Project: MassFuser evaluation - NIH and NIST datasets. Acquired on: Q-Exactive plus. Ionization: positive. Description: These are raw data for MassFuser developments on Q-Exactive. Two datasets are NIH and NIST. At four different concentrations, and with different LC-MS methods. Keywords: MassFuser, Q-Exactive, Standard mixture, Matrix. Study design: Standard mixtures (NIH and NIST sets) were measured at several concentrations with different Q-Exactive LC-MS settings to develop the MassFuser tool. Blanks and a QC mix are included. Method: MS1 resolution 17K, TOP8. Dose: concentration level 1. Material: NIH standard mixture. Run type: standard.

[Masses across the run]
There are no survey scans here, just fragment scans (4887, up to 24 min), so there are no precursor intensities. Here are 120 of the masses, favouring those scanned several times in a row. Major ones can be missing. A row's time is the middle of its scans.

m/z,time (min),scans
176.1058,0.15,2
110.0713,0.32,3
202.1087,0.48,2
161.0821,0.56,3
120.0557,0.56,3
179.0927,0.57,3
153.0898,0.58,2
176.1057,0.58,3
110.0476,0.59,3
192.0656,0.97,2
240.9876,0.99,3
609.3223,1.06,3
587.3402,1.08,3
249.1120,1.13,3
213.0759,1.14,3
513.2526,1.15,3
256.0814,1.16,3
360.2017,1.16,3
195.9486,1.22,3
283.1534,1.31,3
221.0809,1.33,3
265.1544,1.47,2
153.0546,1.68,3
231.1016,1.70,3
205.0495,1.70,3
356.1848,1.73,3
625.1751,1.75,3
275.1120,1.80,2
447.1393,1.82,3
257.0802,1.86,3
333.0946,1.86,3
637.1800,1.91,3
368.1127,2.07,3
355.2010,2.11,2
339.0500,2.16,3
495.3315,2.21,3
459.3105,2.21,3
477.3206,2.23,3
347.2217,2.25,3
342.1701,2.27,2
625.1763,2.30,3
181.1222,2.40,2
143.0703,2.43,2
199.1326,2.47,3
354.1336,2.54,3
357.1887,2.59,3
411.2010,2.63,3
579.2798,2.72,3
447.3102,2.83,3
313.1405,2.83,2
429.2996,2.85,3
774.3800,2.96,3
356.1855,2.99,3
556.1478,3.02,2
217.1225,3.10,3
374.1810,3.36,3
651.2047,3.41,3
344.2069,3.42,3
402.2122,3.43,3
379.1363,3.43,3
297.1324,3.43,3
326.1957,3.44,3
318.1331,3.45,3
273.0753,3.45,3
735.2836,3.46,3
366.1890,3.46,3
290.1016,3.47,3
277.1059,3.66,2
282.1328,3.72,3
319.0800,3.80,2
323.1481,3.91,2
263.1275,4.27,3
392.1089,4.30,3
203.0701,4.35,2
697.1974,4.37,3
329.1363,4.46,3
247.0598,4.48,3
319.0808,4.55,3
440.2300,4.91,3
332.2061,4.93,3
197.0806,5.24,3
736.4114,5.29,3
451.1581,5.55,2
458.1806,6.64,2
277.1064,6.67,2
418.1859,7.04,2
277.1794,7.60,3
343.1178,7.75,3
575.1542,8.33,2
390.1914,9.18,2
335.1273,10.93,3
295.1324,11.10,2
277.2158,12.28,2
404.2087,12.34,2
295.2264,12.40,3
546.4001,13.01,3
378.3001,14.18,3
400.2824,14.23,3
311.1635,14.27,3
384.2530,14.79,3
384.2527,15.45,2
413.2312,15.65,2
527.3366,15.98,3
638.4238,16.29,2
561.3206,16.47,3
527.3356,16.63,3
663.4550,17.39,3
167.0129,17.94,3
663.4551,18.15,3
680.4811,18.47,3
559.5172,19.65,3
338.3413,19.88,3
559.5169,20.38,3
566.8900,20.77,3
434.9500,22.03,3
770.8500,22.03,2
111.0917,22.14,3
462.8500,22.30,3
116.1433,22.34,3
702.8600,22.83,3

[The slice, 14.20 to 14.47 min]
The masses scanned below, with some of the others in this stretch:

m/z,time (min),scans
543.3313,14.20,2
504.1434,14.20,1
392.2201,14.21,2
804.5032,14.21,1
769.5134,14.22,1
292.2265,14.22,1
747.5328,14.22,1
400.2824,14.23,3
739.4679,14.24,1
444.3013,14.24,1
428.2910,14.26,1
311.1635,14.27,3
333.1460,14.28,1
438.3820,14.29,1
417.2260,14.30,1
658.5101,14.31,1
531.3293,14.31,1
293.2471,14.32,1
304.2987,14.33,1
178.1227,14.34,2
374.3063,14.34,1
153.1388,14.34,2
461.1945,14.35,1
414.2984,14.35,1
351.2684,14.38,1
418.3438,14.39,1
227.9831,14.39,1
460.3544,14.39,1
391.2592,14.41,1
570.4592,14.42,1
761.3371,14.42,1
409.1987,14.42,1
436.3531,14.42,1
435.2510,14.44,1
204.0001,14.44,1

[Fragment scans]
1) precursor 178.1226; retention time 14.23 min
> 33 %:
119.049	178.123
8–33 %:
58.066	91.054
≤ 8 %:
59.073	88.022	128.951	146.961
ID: Ion formula C11H16NO+; adduct and structure open. (p = 1.00). Likely class: Benzene and substituted derivatives.
Peak assignments: 58.066: C3H8N+ (loss of C8H8O) | 91.054: C7H7+ (loss of C4H9NO) | 119.049: C8H7O+ (loss of C3H9N) | 178.123: C11H16NO+ (precursor)
Chance of each structure for C11H16NO [M]+: (3-formylphenyl)methyl-trimethylazanium, C[N+](C)(C)Cc1cccc(C=O)c1: 0.34 | (2-formylphenyl)methyl-trimethylazanium, C[N+](C)(C)Cc1ccccc1C=O: 0.27 | trimethyl(phenacyl)azanium, C[N+](C)(C)CC(=O)c1ccccc1: 0.16 | (4-formylphenyl)methyl-trimethylazanium, C[N+](C)(C)Cc1ccc(C=O)cc1: 0.04 | something else: 0.19

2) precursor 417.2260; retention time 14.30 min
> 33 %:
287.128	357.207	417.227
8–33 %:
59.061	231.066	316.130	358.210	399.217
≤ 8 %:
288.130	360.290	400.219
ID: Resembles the [M+H]+ spectrum of 3-(5-hydroxy-2,2,7,8-tetramethyl-6-oxo-7,8-dihydropyrano[3,2-g]chromen-10-yl)hexanoic acid (CCCC(CC(=O)O)c1c2c(c(O)c3c1OC(C)C(C)C3=O)C=CC(C)(C)O2, m/z 389.1959); the precursor differs by +C2H4. 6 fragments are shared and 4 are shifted. That gives C24H32O6 ([M+H]+). The link is tentative.
Peak assignments: 231.066: C13H11O4+ (loss of C11H22O2) | 287.128: C17H19O4+ (loss of C7H14O2) | 357.207: C22H29O4+ (loss of C2H4O2) | 399.217: C24H31O5+ (loss of H2O) | 417.227: C24H33O6+ (precursor)

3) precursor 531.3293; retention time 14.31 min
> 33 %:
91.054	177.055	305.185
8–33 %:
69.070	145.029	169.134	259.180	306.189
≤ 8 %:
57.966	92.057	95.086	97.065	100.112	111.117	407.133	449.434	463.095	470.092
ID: Low-mass fragments fit 169.134 C9H17N2O+, 111.117 C8H15+, 100.112 C6H14N+, 95.086 C7H11+, 91.054 C7H7+, 69.070 C5H9+.

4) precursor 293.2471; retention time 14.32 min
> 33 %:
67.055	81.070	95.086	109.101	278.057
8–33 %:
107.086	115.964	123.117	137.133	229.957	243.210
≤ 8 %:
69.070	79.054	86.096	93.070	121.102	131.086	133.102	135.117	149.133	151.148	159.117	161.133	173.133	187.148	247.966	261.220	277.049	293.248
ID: Probably FA 18:3 methyl ester, C19H32O2, as [M+H]+. (p = 0.72).
Peak assignments: 67.055: C5H7+ | 69.070: C5H9+ | 79.054: C6H7+ | 81.070: C6H9+ | 93.070: C7H9+ | 95.086: C7H11+ (loss of C12H22O2) | 107.086: C8H11+ (loss of C11H22O2) | 109.101: C8H13+ (loss of C11H20O2) | 121.102: C9H13+ (loss of C10H20O2) | 123.117: C9H15+ (loss of C10H18O2) | 131.086: C10H11+ | 133.102: C10H13+ (loss of C9H20O2) | 135.117: C10H15+ (loss of C9H18O2) | 137.133: C10H17+ (loss of C9H16O2) | 149.133: C11H17+ (loss of C8H16O2) | 151.148: C11H19+ (loss of C8H14O2) | 159.117: C12H15+ | 161.133: C12H17+ (loss of C7H16O2) | 243.210: C18H27+ | 261.220: C18H29O+ (loss of CH4O) | 293.248: C19H33O2+ (precursor)

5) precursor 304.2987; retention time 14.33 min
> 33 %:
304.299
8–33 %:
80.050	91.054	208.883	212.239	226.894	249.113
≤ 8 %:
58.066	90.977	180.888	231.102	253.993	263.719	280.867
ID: Ion formula probably C21H38N+. The call may need more than this one scan.

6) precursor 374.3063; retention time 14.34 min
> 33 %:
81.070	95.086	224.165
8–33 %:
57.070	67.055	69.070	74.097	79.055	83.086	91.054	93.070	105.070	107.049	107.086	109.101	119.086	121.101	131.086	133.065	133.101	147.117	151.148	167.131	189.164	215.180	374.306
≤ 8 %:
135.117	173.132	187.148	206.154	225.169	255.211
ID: Formula candidates: C24H40NO2+ 0.77. Assuming C24H40NO2+: fragment formulas: 255.211 C19H27+, 224.165 C13H22NO2+, 215.180 C16H23+, 206.154 C13H20NO+, 189.164 C14H21+, 187.148 C14H19+, 173.132 C13H17+, 151.148 C11H19+, 147.117 C11H15+, 135.117 C10H15+, 133.101 C10H13+, 133.065 C9H9O+, 131.086 C10H11+, 121.101 C9H13+, 119.086 C9H11+, 109.101 C8H13+, 107.086 C8H11+, 107.049 C7H7O+, 105.070 C8H9+, 95.086 C7H11+, 93.070 C7H9+, 91.054 C7H7+, 83.086 C6H11+, 81.070 C6H9+, 79.055 C6H7+, 74.097 C4H12N+, 69.070 C5H9+, 67.055 C5H7+, 57.070 C4H9+.

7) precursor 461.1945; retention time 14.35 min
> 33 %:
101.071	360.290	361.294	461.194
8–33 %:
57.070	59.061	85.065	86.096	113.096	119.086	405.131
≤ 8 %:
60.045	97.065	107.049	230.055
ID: Low-mass fragments fit 119.086 C9H11+, 113.096 C7H13O+, 107.049 C7H7O+, 101.071 C4H9N2O+, 86.096 C5H12N+, 60.045 C2H6NO+, 59.061 C2H7N2+, 57.070 C4H9+.

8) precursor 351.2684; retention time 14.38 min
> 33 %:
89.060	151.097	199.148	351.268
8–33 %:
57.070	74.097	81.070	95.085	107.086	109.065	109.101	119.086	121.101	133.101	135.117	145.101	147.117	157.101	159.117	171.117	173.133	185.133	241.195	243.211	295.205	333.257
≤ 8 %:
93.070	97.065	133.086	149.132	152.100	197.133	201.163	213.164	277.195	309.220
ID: Ion formula probably C25H35O+. (p = 0.54).
Peak assignments: 57.070: C4H9+ | 81.070: C6H9+ | 93.070: C7H9+ | 95.085: C7H11+ | 97.065: C6H9O+ | 107.086: C8H11+ | 109.065: C7H9O+ | 109.101: C8H13+ | 119.086: C9H11+ | 121.101: C9H13+ | 133.101: C10H13+ | 135.117: C10H15+ | 145.101: C11H13+ | 147.117: C11H15+ | 149.132: C11H17+ | 157.101: C12H13+ (loss of C13H22O) | 159.117: C12H15+ (loss of C13H20O) | 171.117: C13H15+ (loss of C12H20O) | 173.133: C13H17+ (loss of C12H18O) | 185.133: C14H17+ (loss of C11H18O) | 197.133: C15H17+ (loss of C10H18O) | 199.148: C15H19+ (loss of C10H16O) | 201.163: C15H21+ (loss of C10H14O) | 213.164: C16H21+ (loss of C9H14O) | 241.195: C18H25+ (loss of C7H10O) | 243.211: C18H27+ (loss of C7H8O) | 277.195: C21H25+ (loss of C4H10O) | 295.205: C21H27O+ (loss of C4H8) | 309.220: C22H29O+ (loss of C3H6) | 333.257: C25H33+ (loss of H2O) | 351.268: C25H35O+ (precursor)

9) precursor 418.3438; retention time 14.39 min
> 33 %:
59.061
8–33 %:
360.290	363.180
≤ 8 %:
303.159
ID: Low-mass fragments fit 59.061 C2H7N2+. Formula candidates: C25H44N3O2+ 0.16.

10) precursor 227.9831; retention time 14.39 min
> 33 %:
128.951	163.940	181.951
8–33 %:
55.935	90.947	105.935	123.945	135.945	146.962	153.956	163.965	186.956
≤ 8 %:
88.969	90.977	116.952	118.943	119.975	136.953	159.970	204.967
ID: Likely inorganic or metal-containing ion. (p = 0.80)

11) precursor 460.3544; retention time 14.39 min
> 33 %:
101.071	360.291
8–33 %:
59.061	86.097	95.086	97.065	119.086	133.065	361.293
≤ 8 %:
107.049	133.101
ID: Low-mass fragments fit 133.101 C10H13+, 119.086 C9H11+, 107.049 C7H7O+, 101.071 C4H9N2O+, 97.065 C6H9O+, 95.086 C7H11+, 86.097 C5H12N+, 59.061 C2H7N2+. Formula candidates: C27H46N3O3+ 0.12.

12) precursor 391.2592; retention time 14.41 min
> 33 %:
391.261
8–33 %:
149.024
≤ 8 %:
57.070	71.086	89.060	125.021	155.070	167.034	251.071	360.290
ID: Low-mass fragments fit 89.060 C4H9O2+, 71.086 C5H11+, 57.070 C4H9+.

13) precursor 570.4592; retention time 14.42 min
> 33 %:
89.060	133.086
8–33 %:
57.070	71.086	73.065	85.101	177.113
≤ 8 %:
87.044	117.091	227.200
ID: Tentatively CCCCCCCCCCCCCOCCOCCOCCOCCOCCOCCOCCOCCO or a related isomer (C29H60O9, [M+NH4]+). (p = 0.52). Likely class: Organooxygen compounds.
Peak assignments: 57.070: C4H9+ | 71.086: C5H11+ | 73.065: C4H9O+ | 85.101: C6H13+ | 87.044: C4H7O2+ | 89.060: C4H9O2+ | 117.091: C6H13O2+ | 133.086: C6H13O3+ | 177.113: C8H17O4+ | 227.200: C14H27O2+
Chance of each structure for C29H60O9 [M+NH4]+: CCCCCCCCCCCCCOCCOCCOCCOCCOCCOCCOCCOCCO: 0.41 | CC(C)CCCCCCCCCCOCCOCCOCCOCCOCCOCCOCCOCCO: 0.10 | something else: 0.49

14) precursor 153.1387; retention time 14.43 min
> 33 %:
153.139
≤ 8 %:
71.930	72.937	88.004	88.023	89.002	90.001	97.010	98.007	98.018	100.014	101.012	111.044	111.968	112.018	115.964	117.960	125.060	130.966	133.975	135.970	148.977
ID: Ion formula probably C9H17N2+. Another ion of the same compound would help confirm this.

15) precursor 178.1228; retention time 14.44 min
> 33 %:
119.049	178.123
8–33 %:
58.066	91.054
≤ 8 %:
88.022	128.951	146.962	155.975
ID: Ion formula C11H16NO+; adduct and structure open. (p = 1.00).
Peak assignments: 58.066: C3H8N+ (loss of C8H8O) | 91.054: C7H7+ (loss of C4H9NO) | 119.049: C8H7O+ (loss of C3H9N) | 178.123: C11H16NO+ (precursor)
Chance of each structure for C11H16NO [M]+: (3-formylphenyl)methyl-trimethylazanium, C[N+](C)(C)Cc1cccc(C=O)c1: 0.34 | (2-formylphenyl)methyl-trimethylazanium, C[N+](C)(C)Cc1ccccc1C=O: 0.27 | trimethyl(phenacyl)azanium, C[N+](C)(C)CC(=O)c1ccccc1: 0.16 | (4-formylphenyl)methyl-trimethylazanium, C[N+](C)(C)Cc1ccc(C=O)cc1: 0.04 | something else: 0.19

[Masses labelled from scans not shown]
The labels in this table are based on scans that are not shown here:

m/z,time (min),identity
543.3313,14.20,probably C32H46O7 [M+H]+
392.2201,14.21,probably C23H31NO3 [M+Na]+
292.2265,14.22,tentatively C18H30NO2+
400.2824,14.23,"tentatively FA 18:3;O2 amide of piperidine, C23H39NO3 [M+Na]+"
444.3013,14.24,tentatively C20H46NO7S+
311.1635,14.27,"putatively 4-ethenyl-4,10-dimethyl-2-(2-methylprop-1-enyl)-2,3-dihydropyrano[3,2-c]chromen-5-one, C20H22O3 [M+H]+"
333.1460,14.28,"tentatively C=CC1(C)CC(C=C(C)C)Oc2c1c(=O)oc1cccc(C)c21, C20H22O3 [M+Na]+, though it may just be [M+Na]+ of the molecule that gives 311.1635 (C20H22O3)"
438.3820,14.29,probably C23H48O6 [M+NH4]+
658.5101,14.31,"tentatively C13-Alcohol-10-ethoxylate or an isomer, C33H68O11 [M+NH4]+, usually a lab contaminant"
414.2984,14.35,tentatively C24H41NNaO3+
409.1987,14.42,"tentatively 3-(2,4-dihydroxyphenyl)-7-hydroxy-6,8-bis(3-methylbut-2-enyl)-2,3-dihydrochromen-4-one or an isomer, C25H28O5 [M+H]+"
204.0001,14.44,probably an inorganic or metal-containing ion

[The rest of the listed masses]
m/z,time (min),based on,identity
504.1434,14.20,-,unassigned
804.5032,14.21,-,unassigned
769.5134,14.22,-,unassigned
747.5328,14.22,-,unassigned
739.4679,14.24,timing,probably [2M+H]+ of the molecule that gives 392.2201 (C23H31NO3)
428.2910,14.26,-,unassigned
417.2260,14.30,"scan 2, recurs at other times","probably C24H32O6 [M+H]+ (perhaps background, or a peak's tail)"
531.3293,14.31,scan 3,unassigned
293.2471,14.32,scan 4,"likely FA 18:3 methyl ester, C19H32O2 [M+H]+"
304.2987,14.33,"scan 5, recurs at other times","tentatively C21H38N+ (perhaps background, or a peak's tail)"
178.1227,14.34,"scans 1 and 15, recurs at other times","C11H16NO+ (perhaps background, or a peak's tail)"
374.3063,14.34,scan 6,unassigned
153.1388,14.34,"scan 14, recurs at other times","tentatively C9H17N2+ (perhaps background, or a peak's tail)"
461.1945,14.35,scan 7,unassigned
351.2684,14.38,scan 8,tentatively C25H35O+
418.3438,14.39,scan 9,unassigned
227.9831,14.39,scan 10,probably an inorganic or metal-containing ion
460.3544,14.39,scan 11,unassigned
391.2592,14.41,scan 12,unassigned
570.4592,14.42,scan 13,"tentatively CCCCCCCCCCCCCOCCOCCOCCOCCOCCOCCOCCOCCO or an isomer, C29H60O9 [M+NH4]+, usually a lab contaminant"
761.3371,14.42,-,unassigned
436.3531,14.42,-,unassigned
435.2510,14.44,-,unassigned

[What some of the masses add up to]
- At 14.21 min, 2 masses probably come from one molecule, C23H31NO3: 392.2201 [M+Na]+ and 739.4679 [2M+H]+.